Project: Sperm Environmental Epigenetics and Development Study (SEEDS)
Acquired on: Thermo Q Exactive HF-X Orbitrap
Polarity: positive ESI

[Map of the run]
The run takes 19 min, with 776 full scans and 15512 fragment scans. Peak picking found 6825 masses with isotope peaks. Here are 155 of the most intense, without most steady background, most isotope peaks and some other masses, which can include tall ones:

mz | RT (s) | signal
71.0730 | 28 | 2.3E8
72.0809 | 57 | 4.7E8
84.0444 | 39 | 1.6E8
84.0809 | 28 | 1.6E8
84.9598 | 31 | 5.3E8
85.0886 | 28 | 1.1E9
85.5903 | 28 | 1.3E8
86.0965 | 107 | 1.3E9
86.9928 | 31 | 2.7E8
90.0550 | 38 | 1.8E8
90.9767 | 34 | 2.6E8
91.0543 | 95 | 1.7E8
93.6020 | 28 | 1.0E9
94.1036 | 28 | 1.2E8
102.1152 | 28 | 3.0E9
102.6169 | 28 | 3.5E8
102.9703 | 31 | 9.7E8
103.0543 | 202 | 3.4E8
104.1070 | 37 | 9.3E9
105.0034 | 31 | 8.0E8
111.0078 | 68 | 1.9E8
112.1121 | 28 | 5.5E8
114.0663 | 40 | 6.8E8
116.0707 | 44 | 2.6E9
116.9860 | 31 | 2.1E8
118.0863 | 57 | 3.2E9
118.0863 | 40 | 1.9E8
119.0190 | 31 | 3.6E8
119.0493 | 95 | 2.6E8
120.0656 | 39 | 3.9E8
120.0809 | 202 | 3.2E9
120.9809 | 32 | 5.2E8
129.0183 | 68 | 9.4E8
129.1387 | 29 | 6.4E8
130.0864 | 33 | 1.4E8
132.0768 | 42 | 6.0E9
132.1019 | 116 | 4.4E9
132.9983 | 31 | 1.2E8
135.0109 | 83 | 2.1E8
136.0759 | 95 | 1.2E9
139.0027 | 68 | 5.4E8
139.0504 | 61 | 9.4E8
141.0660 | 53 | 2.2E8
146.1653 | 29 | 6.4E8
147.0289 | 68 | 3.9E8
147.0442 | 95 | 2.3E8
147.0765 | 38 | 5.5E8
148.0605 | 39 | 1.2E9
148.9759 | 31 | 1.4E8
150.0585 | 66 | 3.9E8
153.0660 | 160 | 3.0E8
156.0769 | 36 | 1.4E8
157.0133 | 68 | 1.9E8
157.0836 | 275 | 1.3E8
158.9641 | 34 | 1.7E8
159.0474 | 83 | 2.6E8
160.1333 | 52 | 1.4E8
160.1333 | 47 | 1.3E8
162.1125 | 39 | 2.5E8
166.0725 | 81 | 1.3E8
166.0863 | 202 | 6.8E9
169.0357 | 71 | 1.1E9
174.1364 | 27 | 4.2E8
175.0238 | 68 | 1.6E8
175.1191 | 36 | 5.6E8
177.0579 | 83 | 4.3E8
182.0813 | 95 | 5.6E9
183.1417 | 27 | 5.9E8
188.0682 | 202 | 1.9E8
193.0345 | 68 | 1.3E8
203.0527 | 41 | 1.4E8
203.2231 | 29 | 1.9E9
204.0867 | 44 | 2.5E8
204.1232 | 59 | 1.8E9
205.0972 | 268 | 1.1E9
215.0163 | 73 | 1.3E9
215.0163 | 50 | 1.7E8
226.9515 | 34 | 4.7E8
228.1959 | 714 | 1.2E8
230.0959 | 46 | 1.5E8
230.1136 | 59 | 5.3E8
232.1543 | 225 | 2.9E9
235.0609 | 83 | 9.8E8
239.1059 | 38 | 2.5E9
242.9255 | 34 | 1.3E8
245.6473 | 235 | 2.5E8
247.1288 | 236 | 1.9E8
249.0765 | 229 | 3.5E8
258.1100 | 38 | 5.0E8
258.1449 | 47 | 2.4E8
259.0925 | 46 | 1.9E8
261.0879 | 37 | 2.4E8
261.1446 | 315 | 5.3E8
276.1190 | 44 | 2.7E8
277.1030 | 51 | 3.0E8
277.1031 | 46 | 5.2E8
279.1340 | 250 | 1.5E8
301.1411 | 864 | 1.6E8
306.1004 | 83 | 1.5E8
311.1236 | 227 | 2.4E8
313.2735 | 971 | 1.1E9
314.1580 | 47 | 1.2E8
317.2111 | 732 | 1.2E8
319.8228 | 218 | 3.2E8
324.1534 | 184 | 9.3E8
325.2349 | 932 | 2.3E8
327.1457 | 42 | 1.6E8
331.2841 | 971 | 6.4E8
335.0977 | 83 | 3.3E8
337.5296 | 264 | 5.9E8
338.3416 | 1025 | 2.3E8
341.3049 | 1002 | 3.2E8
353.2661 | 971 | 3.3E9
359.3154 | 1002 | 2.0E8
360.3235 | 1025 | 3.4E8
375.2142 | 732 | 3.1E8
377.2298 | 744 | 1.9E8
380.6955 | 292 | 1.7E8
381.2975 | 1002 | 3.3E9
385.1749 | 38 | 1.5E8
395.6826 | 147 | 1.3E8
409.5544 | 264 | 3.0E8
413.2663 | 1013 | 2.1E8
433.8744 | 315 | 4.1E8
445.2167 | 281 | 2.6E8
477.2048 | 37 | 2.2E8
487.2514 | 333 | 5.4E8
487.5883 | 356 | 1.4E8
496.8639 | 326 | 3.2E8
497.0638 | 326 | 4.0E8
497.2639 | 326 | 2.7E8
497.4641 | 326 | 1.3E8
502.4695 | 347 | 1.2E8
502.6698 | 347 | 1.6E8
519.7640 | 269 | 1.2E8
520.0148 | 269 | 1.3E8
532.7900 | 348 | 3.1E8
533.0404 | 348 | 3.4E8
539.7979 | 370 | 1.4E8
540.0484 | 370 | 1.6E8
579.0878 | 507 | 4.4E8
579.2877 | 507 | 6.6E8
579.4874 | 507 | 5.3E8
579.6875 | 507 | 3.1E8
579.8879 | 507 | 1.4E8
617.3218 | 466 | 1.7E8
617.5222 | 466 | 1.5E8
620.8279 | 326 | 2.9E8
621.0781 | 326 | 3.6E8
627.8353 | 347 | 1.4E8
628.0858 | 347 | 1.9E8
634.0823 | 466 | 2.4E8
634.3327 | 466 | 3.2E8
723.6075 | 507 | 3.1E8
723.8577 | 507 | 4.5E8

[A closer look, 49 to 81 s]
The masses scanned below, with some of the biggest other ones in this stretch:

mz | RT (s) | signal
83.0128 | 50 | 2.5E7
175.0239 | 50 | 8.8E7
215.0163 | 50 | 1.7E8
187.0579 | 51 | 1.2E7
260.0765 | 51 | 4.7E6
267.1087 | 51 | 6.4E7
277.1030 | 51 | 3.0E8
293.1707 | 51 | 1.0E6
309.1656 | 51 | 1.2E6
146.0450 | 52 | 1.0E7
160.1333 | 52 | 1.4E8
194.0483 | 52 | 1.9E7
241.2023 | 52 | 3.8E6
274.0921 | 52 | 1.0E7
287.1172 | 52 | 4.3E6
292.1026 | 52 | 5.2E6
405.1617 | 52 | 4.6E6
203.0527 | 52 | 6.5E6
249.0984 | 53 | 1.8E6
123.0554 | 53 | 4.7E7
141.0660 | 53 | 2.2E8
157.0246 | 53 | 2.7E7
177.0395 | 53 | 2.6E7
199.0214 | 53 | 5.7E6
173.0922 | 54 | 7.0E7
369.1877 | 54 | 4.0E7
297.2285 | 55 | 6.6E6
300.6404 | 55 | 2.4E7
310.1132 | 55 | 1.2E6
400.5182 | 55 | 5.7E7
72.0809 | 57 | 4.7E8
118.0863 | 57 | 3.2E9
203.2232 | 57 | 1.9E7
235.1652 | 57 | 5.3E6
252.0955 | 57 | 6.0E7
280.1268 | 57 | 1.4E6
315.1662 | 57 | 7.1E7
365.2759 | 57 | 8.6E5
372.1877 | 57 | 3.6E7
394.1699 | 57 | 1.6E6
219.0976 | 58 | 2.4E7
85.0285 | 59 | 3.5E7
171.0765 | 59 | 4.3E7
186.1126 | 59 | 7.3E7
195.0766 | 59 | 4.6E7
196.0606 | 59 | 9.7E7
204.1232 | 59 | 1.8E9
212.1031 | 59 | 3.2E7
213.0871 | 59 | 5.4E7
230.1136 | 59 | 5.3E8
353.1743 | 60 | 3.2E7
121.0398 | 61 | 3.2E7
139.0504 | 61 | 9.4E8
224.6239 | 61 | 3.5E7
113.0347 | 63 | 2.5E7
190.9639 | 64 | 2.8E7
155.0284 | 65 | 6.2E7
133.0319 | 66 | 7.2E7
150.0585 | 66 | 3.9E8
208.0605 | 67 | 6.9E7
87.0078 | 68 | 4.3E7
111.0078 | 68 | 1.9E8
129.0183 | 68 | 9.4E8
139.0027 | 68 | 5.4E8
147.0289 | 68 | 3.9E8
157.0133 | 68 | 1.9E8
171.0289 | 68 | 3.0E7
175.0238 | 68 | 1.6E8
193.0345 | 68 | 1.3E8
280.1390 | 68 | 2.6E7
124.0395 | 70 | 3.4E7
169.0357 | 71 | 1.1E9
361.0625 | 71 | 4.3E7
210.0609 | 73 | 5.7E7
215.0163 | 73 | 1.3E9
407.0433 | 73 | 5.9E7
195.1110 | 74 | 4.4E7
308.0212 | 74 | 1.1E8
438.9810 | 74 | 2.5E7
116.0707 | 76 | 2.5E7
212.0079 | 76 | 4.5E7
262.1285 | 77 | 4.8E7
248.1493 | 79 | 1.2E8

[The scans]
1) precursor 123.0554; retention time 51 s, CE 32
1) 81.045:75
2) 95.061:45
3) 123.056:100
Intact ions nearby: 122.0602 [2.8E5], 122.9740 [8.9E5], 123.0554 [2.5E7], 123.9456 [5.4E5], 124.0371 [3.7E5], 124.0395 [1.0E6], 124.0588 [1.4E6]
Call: The ion is C6H7N2O+.
Peaks: 81.045 C4H5N2+ (C2H2O lost); 95.061 C5H7N2+ (CO lost); 123.056 C6H7N2O+ (precursor)

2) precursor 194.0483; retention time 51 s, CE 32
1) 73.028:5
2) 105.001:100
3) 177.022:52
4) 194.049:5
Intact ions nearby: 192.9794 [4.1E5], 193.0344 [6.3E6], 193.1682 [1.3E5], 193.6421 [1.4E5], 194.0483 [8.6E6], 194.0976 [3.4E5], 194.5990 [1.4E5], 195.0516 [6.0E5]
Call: The ion is C6H12NO4S+. Likely class: Carboxylic acids and derivatives.
Peaks: 73.028 C3H5O2+; 105.001 C3H5O2S+ (C3H7NO2 lost); 177.022 C6H9O4S+ (NH3 lost); 194.049 C6H12NO4S+ (precursor)

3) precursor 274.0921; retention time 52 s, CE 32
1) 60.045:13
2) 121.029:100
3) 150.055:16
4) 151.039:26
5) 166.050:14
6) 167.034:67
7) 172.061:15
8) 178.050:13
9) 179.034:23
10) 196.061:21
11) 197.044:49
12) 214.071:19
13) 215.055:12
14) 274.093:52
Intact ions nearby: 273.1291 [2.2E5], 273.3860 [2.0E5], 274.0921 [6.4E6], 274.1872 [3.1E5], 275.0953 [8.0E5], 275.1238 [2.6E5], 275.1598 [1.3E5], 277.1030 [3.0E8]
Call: The ion is C11H16NO7+.
Peaks: 60.045 C2H6NO+; 121.029 C7H5O2+; 150.055 C8H8NO2+; 151.039 C8H7O3+; 166.050 C8H8NO3+; 167.034 C8H7O4+; 172.061 C7H10NO4+; 178.050 C9H8NO3+; 179.034 C9H7O4+; 196.061 C9H10NO4+ (C2H6O3 lost); 197.044 C9H9O5+ (C2H7NO2 lost); 214.071 C9H12NO5+ (C2H4O2 lost); 215.055 C9H11O6+ (C2H5NO lost); 274.093 C11H16NO7+ (precursor)

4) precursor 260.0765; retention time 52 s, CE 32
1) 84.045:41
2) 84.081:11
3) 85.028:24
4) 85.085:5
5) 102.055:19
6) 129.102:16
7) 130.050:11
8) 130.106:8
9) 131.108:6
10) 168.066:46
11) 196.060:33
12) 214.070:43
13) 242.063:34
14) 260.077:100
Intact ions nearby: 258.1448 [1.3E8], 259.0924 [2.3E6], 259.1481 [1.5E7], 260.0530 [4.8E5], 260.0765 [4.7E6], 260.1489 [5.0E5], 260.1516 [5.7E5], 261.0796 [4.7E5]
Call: Ion C10H14NO7+, likely [M+H]+ of C10H13NO7; structure open. Likely class: Carboxylic acids and derivatives.
Peaks: 84.045 C4H6NO+; 84.081 C5H10N+; 85.028 C4H5O2+; 102.055 C4H8NO2+; 130.050 C5H8NO3+; 168.066 C8H10NO3+ (C2H4O4 lost); 196.060 C9H10NO4+ (CH2O2 + H2O lost); 214.070 C9H12NO5+ (CH2O2 lost); 260.077 C10H14NO7+ (precursor)
Chance of each structure: O=C(O)CCC(C(=O)O)N1C(=O)CCC1C(=O)O as [M+H]+ (in silico), p=0.13; 2-(1,3-dicarboxypropylamino)pentanedioic acid, O=C(O)CCC(NC(CCC(=O)O)C(=O)O)C(=O)O as [M+H-H2O]+, p=0.05; none of these, p=0.82

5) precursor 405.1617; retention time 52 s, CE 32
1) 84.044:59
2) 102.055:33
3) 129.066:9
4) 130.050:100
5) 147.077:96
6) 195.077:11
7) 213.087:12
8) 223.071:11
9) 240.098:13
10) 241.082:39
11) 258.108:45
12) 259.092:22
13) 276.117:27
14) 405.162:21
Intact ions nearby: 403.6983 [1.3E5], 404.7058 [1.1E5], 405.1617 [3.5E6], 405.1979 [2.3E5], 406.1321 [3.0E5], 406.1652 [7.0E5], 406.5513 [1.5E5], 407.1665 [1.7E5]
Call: Ion C15H25N4O9+, likely [M+H]+ of C15H24N4O9; structure open.
Peaks: 84.044 C4H6NO+; 102.055 C4H8NO2+; 129.066 C5H9N2O2+; 130.050 C5H8NO3+; 147.077 C5H11N2O3+; 195.077 C9H11N2O3+; 213.087 C9H13N2O4+; 223.071 C10H11N2O4+; 240.098 C10H14N3O4+; 241.082 C10H13N2O5+; 258.108 C10H16N3O5+; 259.092 C10H15N2O6+; 405.162 C15H25N4O9+ (precursor)

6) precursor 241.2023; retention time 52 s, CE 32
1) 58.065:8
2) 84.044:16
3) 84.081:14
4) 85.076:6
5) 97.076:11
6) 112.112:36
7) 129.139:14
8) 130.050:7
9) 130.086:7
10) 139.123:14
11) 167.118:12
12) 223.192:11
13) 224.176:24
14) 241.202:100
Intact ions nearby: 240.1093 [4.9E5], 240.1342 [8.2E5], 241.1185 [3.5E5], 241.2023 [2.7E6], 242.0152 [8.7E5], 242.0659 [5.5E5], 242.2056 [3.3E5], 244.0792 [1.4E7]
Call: Ion formula probably C12H25N4O+.
Peaks: 58.065 C3H8N+; 84.044 C4H6NO+; 84.081 C5H10N+; 85.076 C4H9N2+; 97.076 C5H9N2+; 112.112 C7H14N+; 129.139 C7H17N2+; 139.123 C8H15N2+; 167.118 C9H15N2O+ (C3H10N2 lost); 223.192 C12H23N4+ (H2O lost); 224.176 C12H22N3O+ (NH3 lost); 241.202 C12H25N4O+ (precursor)

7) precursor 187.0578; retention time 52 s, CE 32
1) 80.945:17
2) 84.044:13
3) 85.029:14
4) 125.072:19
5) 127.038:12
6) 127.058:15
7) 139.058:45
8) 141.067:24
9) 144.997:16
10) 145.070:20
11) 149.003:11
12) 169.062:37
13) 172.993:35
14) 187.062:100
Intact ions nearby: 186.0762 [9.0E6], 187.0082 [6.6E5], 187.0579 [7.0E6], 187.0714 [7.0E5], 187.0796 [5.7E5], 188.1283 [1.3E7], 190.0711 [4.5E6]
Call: Low-mass fragments fit 84.044 C4H6NO+. Possible markers: 84.044 (glutamate or glutamine fragment). No confident formula. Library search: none.

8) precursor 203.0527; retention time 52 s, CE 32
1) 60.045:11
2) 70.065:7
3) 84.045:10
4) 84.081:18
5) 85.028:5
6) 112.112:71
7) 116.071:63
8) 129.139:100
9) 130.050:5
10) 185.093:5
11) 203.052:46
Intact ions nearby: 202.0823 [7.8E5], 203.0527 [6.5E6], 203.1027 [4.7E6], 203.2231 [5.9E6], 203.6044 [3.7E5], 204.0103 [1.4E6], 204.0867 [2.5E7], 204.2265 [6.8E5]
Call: Low-mass fragments fit 130.050 C5H8NO3+, 84.045 C4H6NO+, 60.045 C2H6NO+. No confident formula. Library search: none. The spectrum may be mixed.

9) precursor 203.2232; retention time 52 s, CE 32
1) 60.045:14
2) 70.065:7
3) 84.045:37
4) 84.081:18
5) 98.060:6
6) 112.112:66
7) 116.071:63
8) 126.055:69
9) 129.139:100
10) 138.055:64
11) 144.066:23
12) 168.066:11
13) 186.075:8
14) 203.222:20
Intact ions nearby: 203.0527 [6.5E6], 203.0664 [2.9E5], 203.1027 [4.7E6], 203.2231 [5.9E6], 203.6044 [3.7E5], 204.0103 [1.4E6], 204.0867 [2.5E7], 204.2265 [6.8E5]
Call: [M+H]+ of C10H26N4, probably Spermine, NCCCNCCCCNCCCN. Much of the strong signal is not assigned to this ion. The spectrum may be mixed.

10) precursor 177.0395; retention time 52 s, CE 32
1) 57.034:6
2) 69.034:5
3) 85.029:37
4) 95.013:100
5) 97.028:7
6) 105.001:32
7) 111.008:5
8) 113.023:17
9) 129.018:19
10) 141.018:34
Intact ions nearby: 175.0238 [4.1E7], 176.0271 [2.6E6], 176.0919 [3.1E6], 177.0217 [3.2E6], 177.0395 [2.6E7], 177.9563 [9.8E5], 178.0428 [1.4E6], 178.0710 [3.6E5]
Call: Ion C6H9O6+, likely [M+H]+ of C6H8O6; structure open.
Peaks: 57.034 C3H5O+; 69.034 C4H5O+; 85.029 C4H5O2+ (C2H4O4 lost); 95.013 C5H3O2+; 97.028 C5H5O2+ (CH4O4 lost); 111.008 C5H3O3+; 113.023 C5H5O3+ (CH2O2 + H2O lost); 129.018 C5H5O4+ (CH4O2 lost); 141.018 C6H5O4+ (2 H2O lost)
Chance of each structure for C6H8O6 [M+H]+: Ascorbic acid, O=C1OC(C(O)CO)C(O)=C1O, p=0.47; 3,4,5-trihydroxy-2-(hydroxymethyl)-2,3-dihydropyran-6-one, O=C1OC(CO)C(O)C(O)=C1O, p=0.13; 2-hydroxy-2,5-bis(hydroxymethyl)oxolane-3,4-dione, O=C1C(=O)C(O)(CO)OC1CO, p=0.05; none of these, p=0.35

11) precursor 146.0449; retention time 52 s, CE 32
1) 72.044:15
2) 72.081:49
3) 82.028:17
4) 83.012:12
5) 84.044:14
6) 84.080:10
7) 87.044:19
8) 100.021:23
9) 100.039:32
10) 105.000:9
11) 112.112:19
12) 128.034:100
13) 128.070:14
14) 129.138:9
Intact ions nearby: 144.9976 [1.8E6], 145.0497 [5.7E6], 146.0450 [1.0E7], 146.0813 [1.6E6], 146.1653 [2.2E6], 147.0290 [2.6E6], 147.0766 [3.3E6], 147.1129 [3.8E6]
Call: The ion is C5H8NO4+. Another ion of the same compound would help confirm this.
Peaks: 83.012 C4H3O2+ (CH5NO2 lost); 87.044 C4H7O2+ (CHNO2 lost)

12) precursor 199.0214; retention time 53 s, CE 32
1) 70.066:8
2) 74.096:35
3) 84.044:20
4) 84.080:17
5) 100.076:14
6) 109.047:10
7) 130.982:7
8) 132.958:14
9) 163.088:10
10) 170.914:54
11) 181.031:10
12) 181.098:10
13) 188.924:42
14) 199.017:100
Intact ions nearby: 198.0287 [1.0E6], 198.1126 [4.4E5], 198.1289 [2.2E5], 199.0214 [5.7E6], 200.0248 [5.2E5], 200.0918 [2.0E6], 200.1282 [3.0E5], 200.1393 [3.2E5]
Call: Comes out with scan 10, and together they fit one molecule, C6H8O6, as [M+H]+ there and [M+Na]+ here. Going by this scan only: No confident formula. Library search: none.

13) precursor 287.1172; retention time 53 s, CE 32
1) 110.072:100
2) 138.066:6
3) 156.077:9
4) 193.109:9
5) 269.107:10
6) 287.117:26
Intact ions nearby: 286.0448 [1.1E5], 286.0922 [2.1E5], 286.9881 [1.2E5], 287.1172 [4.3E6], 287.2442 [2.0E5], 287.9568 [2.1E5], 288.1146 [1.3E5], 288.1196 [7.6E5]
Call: Ion C11H19N4O3S+, likely [M+H]+ of C11H18N4O3S; structure open.
Peaks: 110.072 C5H8N3+; 138.066 C6H8N3O+; 156.077 C6H10N3O2+; 193.109 C9H13N4O+ (C2H6O2S lost); 269.107 C11H17N4O2S+ (H2O lost); 287.117 C11H19N4O3S+ (precursor)

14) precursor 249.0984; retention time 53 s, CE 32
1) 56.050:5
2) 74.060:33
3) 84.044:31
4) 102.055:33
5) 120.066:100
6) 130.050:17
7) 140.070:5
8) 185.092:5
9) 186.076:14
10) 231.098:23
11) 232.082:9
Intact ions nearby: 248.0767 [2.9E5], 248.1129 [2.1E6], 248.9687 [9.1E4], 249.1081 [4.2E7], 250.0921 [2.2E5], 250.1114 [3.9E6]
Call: Ion formula probably C11H13N4O3+. The call may need more than this one scan. The spectrum may be mixed.

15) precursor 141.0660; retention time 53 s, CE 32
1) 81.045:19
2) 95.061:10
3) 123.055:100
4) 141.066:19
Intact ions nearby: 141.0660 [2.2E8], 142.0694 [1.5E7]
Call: Ion C6H9N2O2+, likely [M+H]+ of C6H8N2O2; structure open.
Peaks: 81.045 C4H5N2+ (C2H4O2 lost); 95.061 C5H7N2+ (CH2O2 lost); 123.055 C6H7N2O+ (H2O lost); 141.066 C6H9N2O2+ (precursor)
Chance of each structure for C6H8N2O2 [M+H]+: imidazole propionate, O=C(O)CCc1c[nH]cn1, p=0.27; 2-(1,2-dihydropyrazin-2-yl)acetic acid, O=C(O)CC1C=NC=CN1, p=0.05; none of these, p=0.68

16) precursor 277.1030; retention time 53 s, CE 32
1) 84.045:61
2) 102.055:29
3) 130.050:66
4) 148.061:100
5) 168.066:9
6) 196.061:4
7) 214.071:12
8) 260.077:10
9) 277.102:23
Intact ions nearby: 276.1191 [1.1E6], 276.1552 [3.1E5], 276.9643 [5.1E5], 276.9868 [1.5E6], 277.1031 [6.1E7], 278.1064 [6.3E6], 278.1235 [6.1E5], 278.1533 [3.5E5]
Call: Neutral formula C10H16N2O7 ([M+H]+); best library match .gamma.-Glutamyl-L-glutamic Acid, SMILES C(=O)(O)CCC(NC(=O)CCC(N)C(=O)O)C(=O)O.
Peaks: 84.045 C4H6NO+; 102.055 C4H8NO2+ from *CCC(N)C(=O)O; 130.050 C5H8NO3+ from *C(=O)CCC(N)C(=O)O; 148.061 C5H10NO4+ from *NC(CCC(=O)O)C(=O)O; 168.066 C8H10NO3+; 196.061 C9H10NO4+; 214.071 C9H12NO5+ (CH5NO2 lost); 260.077 C10H14NO7+ (NH3 lost); 277.102 C10H17N2O7+ (precursor)

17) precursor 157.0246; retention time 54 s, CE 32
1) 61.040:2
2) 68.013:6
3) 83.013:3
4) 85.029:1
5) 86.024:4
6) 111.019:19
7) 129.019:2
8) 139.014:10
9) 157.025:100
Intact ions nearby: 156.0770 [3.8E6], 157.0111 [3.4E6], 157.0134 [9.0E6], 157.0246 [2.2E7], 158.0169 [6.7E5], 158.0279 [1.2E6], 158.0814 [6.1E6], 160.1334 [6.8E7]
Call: Level 2: Orotic acid | C5H4N2O4 | [M+H]+ | Oc1nc(O)cc(C(=O)O)n1.
Peaks: 68.013 C3H2NO+ (C2H3NO3 lost); 86.024 C3H4NO2+ (C2HNO2 lost); 111.019 C4H3N2O2+ (CH2O2 lost); 139.014 C5H3N2O3+ (H2O lost); 157.025 C5H5N2O4+ (precursor)

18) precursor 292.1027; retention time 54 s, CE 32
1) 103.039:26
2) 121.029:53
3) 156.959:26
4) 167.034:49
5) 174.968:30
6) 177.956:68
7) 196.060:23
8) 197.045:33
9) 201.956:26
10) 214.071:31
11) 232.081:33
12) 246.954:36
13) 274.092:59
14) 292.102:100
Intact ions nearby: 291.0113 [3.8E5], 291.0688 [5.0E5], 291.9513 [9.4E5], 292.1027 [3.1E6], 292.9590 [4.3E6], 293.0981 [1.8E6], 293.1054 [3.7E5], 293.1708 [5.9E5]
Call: The ion is C11H18NO8+.
Peaks: 103.039 C4H7O3+; 121.029 C7H5O2+; 167.034 C8H7O4+; 196.060 C9H10NO4+; 197.045 C9H9O5+; 214.071 C9H12NO5+ (C2H6O3 lost); 232.081 C9H14NO6+ (C2H4O2 lost); 274.092 C11H16NO7+ (H2O lost); 292.102 C11H18NO8+ (precursor)

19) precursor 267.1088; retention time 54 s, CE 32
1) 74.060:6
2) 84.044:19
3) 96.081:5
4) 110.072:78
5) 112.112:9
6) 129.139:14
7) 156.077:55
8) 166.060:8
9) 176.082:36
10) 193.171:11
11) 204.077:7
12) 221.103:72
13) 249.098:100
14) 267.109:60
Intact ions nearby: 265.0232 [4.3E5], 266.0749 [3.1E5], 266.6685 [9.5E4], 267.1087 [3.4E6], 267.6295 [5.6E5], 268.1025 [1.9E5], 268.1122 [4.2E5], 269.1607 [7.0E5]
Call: [M+H]+ of C11H14N4O4; a weak lead is O=C1CCC(C(=O)NC(Cc2cnc[nH]2)C(=O)O)N1 or something close to it. Likely class: Carboxylic acids and derivatives.
Peaks: 74.060 C3H8NO+; 84.044 C4H6NO+; 96.081 C6H10N+; 110.072 C5H8N3+; 156.077 C6H10N3O2+; 166.060 C7H8N3O2+; 176.082 C9H10N3O+ (C2H5NO3 lost); 204.077 C10H10N3O2+ (CH5NO2 lost); 221.103 C10H13N4O2+ (CH2O2 lost); 249.098 C11H13N4O3+ (H2O lost); 267.109 C11H15N4O4+ (precursor)

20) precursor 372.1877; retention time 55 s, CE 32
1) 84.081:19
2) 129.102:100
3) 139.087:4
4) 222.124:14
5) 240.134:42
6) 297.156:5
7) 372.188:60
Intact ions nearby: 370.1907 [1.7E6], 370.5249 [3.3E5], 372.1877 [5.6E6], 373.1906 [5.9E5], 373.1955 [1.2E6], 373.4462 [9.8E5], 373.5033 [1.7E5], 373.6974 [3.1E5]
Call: Ion C15H26N5O6+, likely [M+H]+ of C15H25N5O6; structure open.
Peaks: 84.081 C5H10N+; 129.102 C6H13N2O+; 139.087 C7H11N2O+; 222.124 C11H16N3O2+; 240.134 C11H18N3O3+; 297.156 C13H21N4O4+ (C2H5NO2 lost); 372.188 C15H26N5O6+ (precursor)
Chance of each structure for C15H25N5O6 [M+H]+: NCCCCC(NC(=O)C1CCC(=O)N1)C(=O)NCC(=O)NCC(=O)O (in silico), p=0.20; none of these, p=0.80

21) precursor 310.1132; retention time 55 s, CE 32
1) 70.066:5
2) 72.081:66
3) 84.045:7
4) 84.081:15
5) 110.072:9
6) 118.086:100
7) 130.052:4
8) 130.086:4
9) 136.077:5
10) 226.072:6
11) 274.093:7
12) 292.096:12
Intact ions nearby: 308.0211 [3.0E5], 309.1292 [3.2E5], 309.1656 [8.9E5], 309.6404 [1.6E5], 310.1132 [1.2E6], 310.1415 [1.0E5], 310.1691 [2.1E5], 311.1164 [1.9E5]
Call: Ion C11H20NO9+, likely [M+H]+ of C11H19NO9; structure open.
Peaks: 70.066 C4H8N+; 72.081 C4H10N+; 84.045 C4H6NO+; 84.081 C5H10N+; 118.086 C5H12NO2+; 130.086 C6H12NO2+; 136.077 C8H10NO+; 226.072 C10H12NO5+; 274.093 C11H16NO7+ (2 H2O lost)
Chance of each structure for C11H19NO9 [M+H]+: CC(C)C(NC(=O)C(O)C(O)C(O)C(O)C(=O)O)C(=O)O (in silico), p=0.16; none of these, p=0.84

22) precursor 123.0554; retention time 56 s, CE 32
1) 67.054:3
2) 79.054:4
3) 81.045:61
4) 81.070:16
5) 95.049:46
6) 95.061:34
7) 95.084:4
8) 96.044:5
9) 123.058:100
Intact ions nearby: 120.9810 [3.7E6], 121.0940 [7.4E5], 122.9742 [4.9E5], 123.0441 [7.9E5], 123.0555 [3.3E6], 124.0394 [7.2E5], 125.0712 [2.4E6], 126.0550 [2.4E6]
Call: Elutes with scan 15, and the two masses fit one molecule, C6H8N2O2, as [M+H]+ there and [M+H-H2O]+ here. Going by this scan only: Mass differences fit CO to 95.061, C2H2O to 81.045. Formula candidates: C6H7N2O+, score 0.89. If right, neutral C6H6N2O, [M+H]+. Assuming C6H7N2O+: fragment formulas: 96.044 C5H6NO+, 95.061 C5H7N2+, 81.045 C4H5N2+, 67.054 C5H7+. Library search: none.

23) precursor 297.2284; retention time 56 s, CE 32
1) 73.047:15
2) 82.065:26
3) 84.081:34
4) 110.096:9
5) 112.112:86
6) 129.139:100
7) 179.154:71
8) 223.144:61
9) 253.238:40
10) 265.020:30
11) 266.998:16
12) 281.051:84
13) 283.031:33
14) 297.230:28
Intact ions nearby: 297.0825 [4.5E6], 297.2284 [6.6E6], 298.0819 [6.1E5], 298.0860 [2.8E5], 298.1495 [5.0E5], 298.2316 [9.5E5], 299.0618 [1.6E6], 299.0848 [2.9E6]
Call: Likely metal adduct ion.

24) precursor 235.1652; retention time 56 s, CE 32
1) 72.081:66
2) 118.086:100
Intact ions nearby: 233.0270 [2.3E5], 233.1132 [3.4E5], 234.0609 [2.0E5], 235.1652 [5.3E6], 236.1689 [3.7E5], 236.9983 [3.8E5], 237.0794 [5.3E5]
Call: The ion is C10H23N2O4+.
Peaks: 72.081 C4H10N+; 118.086 C5H12NO2+

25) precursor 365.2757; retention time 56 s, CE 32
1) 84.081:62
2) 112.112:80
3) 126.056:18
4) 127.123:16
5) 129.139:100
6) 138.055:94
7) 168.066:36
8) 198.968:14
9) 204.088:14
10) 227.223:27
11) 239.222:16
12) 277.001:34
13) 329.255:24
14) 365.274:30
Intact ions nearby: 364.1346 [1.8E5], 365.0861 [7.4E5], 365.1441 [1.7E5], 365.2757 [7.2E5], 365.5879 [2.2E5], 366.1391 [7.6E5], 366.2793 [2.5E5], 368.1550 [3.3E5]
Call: Ion formula probably C16H37N4O5+. The spectrum may be mixed.
Peaks: 84.081 C5H10N+; 112.112 C7H14N+; 126.056 C6H8NO2+; 127.123 C7H15N2+; 129.139 C7H17N2+; 138.055 C7H8NO2+; 168.066 C8H10NO3+; 227.223 C12H27N4+; 329.255 C16H33N4O3+ (2 H2O lost); 365.274 C16H37N4O5+ (precursor)

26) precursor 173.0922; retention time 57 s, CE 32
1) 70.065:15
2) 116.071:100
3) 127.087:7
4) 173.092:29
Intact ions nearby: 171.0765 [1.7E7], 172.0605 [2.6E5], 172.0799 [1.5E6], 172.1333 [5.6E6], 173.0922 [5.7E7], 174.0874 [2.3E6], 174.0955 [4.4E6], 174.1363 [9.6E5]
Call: [M+H]+ of C7H12N2O3; a weak lead is Glycyl-L-proline, NCC(=O)N1CCCC1C(=O)O or something close to it.
Peaks: 70.065 C4H8N+; 116.071 C5H10NO2+ (C2H3NO lost); 127.087 C6H11N2O+ (CH2O2 lost); 173.092 C7H13N2O3+ (precursor)
Chance of each structure for C7H12N2O3 [M+H]+: Glycyl-L-proline, NCC(=O)N1CCCC1C(=O)O, p=0.45; none of these, p=0.55

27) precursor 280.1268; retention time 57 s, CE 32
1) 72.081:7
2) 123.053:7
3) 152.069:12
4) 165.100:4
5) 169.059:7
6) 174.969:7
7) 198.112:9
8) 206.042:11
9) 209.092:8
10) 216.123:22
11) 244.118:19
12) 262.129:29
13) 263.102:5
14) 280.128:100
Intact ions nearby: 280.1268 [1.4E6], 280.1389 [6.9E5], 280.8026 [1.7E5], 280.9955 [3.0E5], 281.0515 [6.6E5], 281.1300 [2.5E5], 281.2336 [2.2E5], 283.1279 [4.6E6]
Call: The ion is C11H19N3NaO4+. Likely class: Carboxylic acids and derivatives. Another ion of the same compound would help confirm this.
Peaks: 72.081 C4H10N+; 123.053 C4H8N2NaO+; 152.069 C6H11NNaO2+; 165.100 C7H14N2NaO+; 169.059 C5H10N2NaO3+; 198.112 C10H16NO3+ (CH3N2NaO lost); 206.042 C8H9NNaO4+ (C3H10N2 lost); 209.092 C10H13N2O3+; 216.123 C10H18NO4+ (CHN2Na lost); 280.128 C11H19N3NaO4+ (precursor)

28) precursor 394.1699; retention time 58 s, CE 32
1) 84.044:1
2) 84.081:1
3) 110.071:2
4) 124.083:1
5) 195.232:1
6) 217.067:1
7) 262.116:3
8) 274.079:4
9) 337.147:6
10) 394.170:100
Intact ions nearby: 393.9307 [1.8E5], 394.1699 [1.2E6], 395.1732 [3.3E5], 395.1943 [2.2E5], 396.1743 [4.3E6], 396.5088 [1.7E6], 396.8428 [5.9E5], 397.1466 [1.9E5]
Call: Appears at about the same time as scan 20, and together they fit one molecule, C15H25N5O6, as [M+H]+ there and [M+Na]+ here. So this ion is probably C15H25N5NaO6+.
Peaks: 84.044 C4H6NO+; 84.081 C5H10N+; 110.071 C5H8N3+; 262.116 C11H17N3NaO3+; 394.170 C15H25N5NaO6+ (precursor)
Chance of each structure for C15H25N5O6 [M+Na]+: NCCCCC(NC(=O)C1CCC(=O)N1)C(=O)NCC(=O)NCC(=O)O (in silico), p=0.13; none of these, p=0.87

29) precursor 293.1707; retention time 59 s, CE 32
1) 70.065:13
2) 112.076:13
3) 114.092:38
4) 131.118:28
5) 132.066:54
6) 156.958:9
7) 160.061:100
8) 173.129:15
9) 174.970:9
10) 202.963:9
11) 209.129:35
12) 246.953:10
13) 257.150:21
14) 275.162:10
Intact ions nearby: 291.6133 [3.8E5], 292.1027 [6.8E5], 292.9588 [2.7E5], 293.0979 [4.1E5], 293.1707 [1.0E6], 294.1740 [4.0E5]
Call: Mass differences fit 2 H2O to 257.150, C6H10O5 to 131.118. Low-mass fragments fit 173.129 C8H17N2O2+, 160.061 C6H10NO4+, 132.066 C5H10NO3+, 131.118 C6H15N2O+, 114.092 C6H12NO+, 112.076 C6H10NO+, 70.065 C4H8N+. No confident formula. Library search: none.

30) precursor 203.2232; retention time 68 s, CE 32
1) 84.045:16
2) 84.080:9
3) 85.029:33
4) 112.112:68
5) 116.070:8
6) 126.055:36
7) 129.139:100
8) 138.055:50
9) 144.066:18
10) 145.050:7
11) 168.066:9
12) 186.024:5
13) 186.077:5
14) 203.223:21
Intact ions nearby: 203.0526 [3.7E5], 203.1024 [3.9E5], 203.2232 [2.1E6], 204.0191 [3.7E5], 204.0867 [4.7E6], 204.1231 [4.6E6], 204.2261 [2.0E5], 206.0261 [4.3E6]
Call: The ion is C10H27N4+. A better scan would help confirm this. Much of the strong signal is not assigned to this ion.

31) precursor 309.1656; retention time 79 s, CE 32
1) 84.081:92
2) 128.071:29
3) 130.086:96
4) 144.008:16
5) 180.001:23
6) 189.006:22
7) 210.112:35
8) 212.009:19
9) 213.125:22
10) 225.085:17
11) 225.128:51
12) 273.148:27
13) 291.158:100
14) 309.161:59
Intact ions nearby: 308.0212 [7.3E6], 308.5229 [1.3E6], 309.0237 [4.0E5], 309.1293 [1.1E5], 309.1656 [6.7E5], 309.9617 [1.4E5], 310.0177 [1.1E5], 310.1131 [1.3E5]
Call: Low-mass fragments fit 130.086 C6H12NO2+, 128.071 C6H10NO2+, 84.081 C5H10N+. Possible markers: 84.081 (lysine or pipecolate immonium). No confident formula. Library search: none. The spectrum may be mixed.

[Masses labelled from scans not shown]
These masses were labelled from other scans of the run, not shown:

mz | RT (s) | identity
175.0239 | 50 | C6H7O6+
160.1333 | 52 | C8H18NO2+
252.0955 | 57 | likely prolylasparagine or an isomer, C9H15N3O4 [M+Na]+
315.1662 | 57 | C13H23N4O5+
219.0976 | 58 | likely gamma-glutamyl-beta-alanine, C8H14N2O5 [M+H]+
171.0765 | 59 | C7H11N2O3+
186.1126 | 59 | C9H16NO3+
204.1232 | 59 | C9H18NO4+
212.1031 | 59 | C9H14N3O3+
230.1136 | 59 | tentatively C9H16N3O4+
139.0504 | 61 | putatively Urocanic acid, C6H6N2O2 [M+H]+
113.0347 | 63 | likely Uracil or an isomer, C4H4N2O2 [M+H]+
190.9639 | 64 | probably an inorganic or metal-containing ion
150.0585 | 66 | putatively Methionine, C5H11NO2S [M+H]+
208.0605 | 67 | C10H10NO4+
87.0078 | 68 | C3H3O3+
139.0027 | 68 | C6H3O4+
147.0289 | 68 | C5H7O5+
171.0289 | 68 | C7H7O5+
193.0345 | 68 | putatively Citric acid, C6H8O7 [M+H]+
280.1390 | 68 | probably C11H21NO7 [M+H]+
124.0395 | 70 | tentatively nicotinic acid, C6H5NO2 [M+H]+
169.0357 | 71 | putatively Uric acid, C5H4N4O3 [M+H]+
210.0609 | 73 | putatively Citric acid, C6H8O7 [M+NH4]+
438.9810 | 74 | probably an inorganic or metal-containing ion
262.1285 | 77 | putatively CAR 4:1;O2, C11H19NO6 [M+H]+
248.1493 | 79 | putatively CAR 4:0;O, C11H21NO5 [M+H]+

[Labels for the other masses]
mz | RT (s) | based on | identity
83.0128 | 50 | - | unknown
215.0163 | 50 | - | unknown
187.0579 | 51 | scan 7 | unknown
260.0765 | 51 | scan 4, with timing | probably [M+H-NH3]+ of the molecule that gives 277.1030 (putatively .gamma.-Glutamyl-L-glutamic Acid)
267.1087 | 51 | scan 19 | tentatively O=C1CCC(C(=O)NC(Cc2cnc[nH]2)C(=O)O)N1 or an isomer, C11H14N4O4 [M+H]+
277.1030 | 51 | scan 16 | putatively .gamma.-Glutamyl-L-glutamic Acid, C10H16N2O7 [M+H]+
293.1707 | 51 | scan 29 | unknown
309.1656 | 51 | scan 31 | unknown
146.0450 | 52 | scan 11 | probably C5H8NO4+
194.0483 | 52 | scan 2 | C6H12NO4S+
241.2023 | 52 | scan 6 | tentatively C12H25N4O+
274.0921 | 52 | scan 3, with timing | C11H16NO7+, probably an in-source fragment of the molecule that gives 292.1026 (C11H18NO8+)
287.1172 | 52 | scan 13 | probably C11H18N4O3S [M+H]+
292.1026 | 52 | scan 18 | C11H18NO8+
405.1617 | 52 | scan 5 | probably C15H24N4O9 [M+H]+
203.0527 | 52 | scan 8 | unknown
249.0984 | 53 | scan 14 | tentatively C11H13N4O3+ (the spectrum may be mixed)
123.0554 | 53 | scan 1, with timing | probably [M+H-H2O]+ of the molecule that gives 141.0660 (C6H8N2O2)
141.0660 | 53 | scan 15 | probably C6H8N2O2 [M+H]+
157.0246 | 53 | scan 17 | putatively Orotic acid, C5H4N2O4 [M+H]+
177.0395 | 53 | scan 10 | probably C6H8O6 [M+H]+
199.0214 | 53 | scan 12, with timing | probably [M+Na]+ of the molecule that gives 177.0395 (C6H8O6)
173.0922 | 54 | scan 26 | tentatively Glycyl-L-proline or an isomer, C7H12N2O3 [M+H]+
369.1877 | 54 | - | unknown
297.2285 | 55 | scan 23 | probably a metal adduct ion
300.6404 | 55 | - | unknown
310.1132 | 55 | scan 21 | probably C11H19NO9 [M+H]+
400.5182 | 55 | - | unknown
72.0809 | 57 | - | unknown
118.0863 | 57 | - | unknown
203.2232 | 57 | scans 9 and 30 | likely Spermine, C10H26N4 [M+H]+ (the spectrum may be mixed)
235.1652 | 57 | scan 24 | C10H23N2O4+
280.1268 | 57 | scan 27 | probably C11H19N3NaO4+
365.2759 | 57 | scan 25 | tentatively C16H37N4O5+ (the spectrum may be mixed)
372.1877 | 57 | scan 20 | probably C15H25N5O6 [M+H]+
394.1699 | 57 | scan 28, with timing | probably [M+Na]+ of the molecule that gives 372.1877 (C15H25N5O6)
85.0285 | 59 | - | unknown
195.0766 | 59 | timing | probably [M+H-H2O]+ of the molecule that gives 230.1136 (tentatively C9H12N2O4)
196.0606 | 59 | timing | probably [M+H-NH3]+ of the molecule that gives 230.1136 (tentatively C9H12N2O4)
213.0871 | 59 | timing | probably [M+H]+ of the molecule that gives 230.1136 (tentatively C9H12N2O4)
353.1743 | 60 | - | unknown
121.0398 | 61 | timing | probably [M+H-H2O]+ of the molecule that gives 139.0504 (putatively Urocanic acid)
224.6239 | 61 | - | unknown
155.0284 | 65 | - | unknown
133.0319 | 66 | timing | probably [M+H-NH3]+ of the molecule that gives 150.0585 (putatively Methionine)
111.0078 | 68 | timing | probably [M+H-2H2O]+ of the molecule that gives 147.0289 (C5H6O5)
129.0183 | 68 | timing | probably [M+H-H2O]+ of the molecule that gives 147.0289 (C5H6O5)
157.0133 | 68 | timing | probably [M+H-2H2O]+ of the molecule that gives 193.0345 (putatively Citric acid)
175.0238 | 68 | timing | probably [M+H-H2O]+ of the molecule that gives 193.0345 (putatively Citric acid)
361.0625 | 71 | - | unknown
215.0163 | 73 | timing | probably [M+Na]+ of the molecule that gives 210.0609 (putatively Citric acid)
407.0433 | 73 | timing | probably [2M+Na]+ of the molecule that gives 210.0609 (putatively Citric acid)
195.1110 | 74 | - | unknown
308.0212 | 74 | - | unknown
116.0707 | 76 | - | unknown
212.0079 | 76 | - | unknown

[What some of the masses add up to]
- At 51 s, 2 masses probably come from one molecule, putatively .gamma.-Glutamyl-L-glutamic Acid (C10H16N2O7): 277.1030 [M+H]+ and 260.0765 [M+H-NH3]+.
- At 53 s, 2 masses probably come from one molecule, C6H8N2O2: 141.0660 [M+H]+ and 123.0554 [M+H-H2O]+.
- At 53 s, 2 masses probably come from one molecule, C6H8O6: 177.0395 [M+H]+ and 199.0214 [M+Na]+.
- At 57 s, 2 masses probably come from one molecule, C15H25N5O6: 372.1877 [M+H]+ and 394.1699 [M+Na]+.
- At 59 s, 4 masses probably come from one molecule, C9H12N2O4: 230.1136 [M+NH4]+, 213.0871 [M+H]+, 195.0766 [M+H-H2O]+ and 196.0606 [M+H-NH3]+.
- At 61 s, 2 masses probably come from one molecule, putatively Urocanic acid (C6H6N2O2): 139.0504 [M+H]+ and 121.0398 [M+H-H2O]+.
- At 66 s, 2 masses probably come from one molecule, putatively Methionine (C5H11NO2S): 150.0585 [M+H]+ and 133.0319 [M+H-NH3]+.
- At 68 s, 3 masses probably come from one molecule, putatively Citric acid (C6H8O7): 193.0345 [M+H]+, 175.0238 [M+H-H2O]+ and 157.0133 [M+H-2H2O]+.
- At 68 s, 3 masses probably come from one molecule, C5H6O5: 147.0289 [M+H]+, 129.0183 [M+H-H2O]+ and 111.0078 [M+H-2H2O]+.
- At 73 s, 3 masses probably come from one molecule, putatively Citric acid (C6H8O7): 210.0609 [M+NH4]+, 215.0163 [M+Na]+ and 407.0433 [2M+Na]+.